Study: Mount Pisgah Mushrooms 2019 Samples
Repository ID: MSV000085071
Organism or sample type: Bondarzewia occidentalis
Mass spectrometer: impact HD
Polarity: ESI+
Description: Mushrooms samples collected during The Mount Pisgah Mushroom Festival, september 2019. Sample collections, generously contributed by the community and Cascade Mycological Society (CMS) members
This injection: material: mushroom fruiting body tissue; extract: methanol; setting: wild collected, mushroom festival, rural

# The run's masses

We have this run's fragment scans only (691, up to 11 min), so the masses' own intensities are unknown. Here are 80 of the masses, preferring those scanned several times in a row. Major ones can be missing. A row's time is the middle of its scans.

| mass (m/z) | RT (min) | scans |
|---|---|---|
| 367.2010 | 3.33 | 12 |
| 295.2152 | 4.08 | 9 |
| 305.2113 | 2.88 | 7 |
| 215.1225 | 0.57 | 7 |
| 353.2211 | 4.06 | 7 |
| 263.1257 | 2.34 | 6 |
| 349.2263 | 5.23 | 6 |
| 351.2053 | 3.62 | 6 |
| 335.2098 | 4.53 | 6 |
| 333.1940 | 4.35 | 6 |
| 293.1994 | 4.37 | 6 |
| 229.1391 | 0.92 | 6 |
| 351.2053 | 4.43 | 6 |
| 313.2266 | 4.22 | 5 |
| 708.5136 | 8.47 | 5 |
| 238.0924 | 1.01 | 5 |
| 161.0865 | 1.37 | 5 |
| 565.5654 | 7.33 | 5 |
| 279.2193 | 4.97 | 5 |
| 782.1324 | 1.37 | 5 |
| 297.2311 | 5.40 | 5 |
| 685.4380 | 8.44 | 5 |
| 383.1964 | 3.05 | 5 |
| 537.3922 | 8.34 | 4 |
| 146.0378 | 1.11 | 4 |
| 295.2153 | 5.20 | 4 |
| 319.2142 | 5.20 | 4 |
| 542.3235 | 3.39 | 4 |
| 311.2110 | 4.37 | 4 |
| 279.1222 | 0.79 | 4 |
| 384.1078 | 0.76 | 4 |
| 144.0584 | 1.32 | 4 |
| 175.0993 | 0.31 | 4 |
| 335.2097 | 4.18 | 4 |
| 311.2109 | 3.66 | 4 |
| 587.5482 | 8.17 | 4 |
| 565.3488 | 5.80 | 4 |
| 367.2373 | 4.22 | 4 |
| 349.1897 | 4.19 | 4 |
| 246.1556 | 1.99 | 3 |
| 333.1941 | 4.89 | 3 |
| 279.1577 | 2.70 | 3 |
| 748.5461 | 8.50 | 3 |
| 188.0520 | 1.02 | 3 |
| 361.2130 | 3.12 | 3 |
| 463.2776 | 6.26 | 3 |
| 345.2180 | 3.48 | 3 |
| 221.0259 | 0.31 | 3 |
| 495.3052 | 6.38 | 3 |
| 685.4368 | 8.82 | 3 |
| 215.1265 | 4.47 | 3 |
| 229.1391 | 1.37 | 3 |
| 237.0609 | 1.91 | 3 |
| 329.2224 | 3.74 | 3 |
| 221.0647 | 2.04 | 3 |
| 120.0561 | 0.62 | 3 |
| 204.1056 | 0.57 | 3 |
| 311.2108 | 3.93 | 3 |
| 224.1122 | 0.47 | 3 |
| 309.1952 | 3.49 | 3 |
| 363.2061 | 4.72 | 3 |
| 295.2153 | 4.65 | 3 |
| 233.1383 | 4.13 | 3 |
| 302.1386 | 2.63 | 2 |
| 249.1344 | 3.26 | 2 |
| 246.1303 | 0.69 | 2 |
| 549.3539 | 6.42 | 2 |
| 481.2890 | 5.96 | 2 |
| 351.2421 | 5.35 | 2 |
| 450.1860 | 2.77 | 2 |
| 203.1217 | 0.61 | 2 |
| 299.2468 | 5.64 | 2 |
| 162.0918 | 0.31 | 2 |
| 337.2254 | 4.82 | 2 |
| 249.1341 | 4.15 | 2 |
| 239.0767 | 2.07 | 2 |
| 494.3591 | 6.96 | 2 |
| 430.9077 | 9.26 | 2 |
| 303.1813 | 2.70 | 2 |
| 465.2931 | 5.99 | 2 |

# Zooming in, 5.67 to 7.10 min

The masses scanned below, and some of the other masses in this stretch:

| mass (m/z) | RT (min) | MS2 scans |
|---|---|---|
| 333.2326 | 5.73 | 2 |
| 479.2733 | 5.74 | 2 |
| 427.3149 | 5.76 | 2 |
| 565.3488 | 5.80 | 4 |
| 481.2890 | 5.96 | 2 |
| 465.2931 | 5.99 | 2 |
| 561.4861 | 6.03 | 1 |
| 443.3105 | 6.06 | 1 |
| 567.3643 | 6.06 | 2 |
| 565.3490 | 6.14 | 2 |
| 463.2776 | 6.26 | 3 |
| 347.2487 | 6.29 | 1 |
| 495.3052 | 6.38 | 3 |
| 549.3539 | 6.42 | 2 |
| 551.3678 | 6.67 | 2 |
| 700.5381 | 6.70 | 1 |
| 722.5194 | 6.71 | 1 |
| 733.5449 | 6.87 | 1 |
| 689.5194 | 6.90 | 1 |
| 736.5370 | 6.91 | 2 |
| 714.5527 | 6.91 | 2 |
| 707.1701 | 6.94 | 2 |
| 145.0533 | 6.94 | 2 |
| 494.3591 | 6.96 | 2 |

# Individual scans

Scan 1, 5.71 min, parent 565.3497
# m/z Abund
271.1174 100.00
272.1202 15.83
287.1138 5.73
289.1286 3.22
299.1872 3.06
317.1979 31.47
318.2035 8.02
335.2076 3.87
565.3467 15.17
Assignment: Ranked ion formulas (unconfirmed): C30H49N2O8+, score 0.20.

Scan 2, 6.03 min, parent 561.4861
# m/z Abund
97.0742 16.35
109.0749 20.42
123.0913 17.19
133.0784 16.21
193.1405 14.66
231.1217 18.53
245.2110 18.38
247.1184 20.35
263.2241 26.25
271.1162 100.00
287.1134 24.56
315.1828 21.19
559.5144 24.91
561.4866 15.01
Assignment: Low-mass fragments fit 123.0913 C7H11N2+. Ranked ion formulas (unconfirmed): C31H65N2O6+, score 0.13.

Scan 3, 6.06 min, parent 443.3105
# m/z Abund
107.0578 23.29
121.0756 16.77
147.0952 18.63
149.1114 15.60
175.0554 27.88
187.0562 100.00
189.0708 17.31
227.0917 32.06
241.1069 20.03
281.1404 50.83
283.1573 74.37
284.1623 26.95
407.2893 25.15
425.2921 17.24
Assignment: Losses from the precursor: 2 H2O to 407.2893. Low-mass fragments fit 121.0756 C7H9N2+.

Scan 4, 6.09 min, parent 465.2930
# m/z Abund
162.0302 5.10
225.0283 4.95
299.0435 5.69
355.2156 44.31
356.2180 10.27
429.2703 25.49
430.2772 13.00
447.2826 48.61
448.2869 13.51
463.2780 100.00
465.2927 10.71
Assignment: Losses from the precursor: H2O to 447.2826, 2 H2O to 429.2703.

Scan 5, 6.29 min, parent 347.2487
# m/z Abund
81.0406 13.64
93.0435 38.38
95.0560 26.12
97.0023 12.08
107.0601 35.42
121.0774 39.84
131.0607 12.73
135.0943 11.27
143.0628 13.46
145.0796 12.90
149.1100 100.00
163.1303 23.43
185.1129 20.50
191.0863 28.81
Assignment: Low-mass fragments fit 131.0607 C8H7N2+, 107.0601 C6H7N2+.

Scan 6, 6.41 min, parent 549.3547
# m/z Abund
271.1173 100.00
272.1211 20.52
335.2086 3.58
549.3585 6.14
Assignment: Ranked ion formulas (unconfirmed): C30H49N2O7+, score 0.38.

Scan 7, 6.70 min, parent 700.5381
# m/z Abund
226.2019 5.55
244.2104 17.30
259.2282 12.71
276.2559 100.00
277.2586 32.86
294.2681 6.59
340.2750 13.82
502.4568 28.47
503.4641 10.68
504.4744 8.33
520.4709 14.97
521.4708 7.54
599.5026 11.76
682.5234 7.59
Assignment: Losses from the precursor: C6H12O6 to 520.4709. Peaks explained: 682.5234 C39H72NO8+, 521.4708 C37H61O+, 520.4709 C33H62NO3+. Best ion formula, uncertain: C39H74NO9+.

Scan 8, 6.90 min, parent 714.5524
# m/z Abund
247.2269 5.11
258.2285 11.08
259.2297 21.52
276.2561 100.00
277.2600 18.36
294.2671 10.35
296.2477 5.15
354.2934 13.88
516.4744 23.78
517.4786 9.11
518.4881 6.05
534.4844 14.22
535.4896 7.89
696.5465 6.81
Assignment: Best ion formula, uncertain: C40H76NO9+.

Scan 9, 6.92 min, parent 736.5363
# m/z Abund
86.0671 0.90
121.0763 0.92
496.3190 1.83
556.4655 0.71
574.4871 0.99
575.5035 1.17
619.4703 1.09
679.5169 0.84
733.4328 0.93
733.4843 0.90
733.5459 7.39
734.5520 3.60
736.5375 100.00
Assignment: Best ion formula, uncertain: C40H75NNaO9+. Another ion of the same compound would help confirm this.

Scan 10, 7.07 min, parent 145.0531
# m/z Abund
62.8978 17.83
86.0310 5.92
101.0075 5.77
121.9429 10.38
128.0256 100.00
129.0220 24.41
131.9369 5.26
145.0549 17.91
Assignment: Losses from the precursor: NH3 to 128.0256. Ion C6H10ClN2+, likely [M+H]+ of C6H9ClN2; structure open. A better scan would help confirm this. Confidence 0.71.

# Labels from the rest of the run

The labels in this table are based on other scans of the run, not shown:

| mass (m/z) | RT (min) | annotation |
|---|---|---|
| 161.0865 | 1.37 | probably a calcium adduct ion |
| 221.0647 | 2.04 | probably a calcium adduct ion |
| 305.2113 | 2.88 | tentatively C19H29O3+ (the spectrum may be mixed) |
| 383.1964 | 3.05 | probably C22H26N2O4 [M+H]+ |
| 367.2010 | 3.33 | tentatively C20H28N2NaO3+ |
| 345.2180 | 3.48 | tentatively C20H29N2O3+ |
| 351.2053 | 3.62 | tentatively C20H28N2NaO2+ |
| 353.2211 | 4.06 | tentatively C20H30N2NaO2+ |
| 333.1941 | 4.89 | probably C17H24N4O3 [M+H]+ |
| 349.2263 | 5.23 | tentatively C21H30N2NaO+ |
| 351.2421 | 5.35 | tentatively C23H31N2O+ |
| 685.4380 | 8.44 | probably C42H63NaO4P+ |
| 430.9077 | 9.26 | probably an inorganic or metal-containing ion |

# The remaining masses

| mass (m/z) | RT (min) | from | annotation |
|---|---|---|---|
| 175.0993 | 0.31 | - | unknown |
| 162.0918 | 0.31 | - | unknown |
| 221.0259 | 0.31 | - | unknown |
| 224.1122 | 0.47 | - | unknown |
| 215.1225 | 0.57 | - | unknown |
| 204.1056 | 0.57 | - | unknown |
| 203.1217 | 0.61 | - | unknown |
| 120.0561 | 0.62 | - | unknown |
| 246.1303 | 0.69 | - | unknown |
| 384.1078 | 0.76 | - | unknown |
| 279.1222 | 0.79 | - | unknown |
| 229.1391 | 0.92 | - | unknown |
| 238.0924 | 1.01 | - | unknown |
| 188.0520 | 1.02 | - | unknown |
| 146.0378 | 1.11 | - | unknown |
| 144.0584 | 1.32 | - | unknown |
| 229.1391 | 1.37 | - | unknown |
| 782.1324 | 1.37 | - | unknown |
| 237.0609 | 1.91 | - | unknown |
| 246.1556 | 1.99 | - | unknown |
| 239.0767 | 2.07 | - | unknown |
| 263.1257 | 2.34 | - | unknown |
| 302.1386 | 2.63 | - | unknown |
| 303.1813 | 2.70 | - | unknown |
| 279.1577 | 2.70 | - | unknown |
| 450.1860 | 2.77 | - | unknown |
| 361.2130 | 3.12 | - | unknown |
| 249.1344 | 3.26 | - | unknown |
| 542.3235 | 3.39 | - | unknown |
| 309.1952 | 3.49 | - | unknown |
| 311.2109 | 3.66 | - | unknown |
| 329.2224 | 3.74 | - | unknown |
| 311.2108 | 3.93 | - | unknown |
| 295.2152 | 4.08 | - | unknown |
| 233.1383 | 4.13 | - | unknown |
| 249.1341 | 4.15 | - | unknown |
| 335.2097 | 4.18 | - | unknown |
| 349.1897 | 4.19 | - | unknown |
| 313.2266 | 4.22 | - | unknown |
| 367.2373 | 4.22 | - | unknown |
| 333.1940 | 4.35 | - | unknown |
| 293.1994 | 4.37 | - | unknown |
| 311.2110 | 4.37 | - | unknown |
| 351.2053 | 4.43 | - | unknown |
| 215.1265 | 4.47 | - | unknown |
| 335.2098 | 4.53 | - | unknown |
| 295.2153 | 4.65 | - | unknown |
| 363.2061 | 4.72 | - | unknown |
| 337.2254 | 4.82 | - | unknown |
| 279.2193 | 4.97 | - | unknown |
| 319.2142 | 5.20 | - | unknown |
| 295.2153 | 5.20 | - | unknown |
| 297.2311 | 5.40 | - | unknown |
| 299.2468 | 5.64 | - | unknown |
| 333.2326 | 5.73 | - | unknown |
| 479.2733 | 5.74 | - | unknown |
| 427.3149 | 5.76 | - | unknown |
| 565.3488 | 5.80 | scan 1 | unknown |
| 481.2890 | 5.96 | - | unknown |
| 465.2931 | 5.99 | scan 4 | unknown |
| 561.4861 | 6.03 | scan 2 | unknown |
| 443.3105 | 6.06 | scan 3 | unknown |
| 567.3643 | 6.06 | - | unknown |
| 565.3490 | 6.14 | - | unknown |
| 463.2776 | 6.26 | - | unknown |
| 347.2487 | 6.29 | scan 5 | unknown |
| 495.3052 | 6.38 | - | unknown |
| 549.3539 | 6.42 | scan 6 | unknown |
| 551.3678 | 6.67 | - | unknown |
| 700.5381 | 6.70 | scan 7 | tentatively C39H74NO9+ |
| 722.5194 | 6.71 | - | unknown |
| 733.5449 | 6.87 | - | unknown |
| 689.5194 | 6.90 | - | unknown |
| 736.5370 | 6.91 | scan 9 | tentatively C40H75NNaO9+ |
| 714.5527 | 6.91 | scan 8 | tentatively C40H76NO9+ |
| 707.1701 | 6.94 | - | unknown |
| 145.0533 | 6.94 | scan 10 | probably C6H9ClN2 [M+H]+ |
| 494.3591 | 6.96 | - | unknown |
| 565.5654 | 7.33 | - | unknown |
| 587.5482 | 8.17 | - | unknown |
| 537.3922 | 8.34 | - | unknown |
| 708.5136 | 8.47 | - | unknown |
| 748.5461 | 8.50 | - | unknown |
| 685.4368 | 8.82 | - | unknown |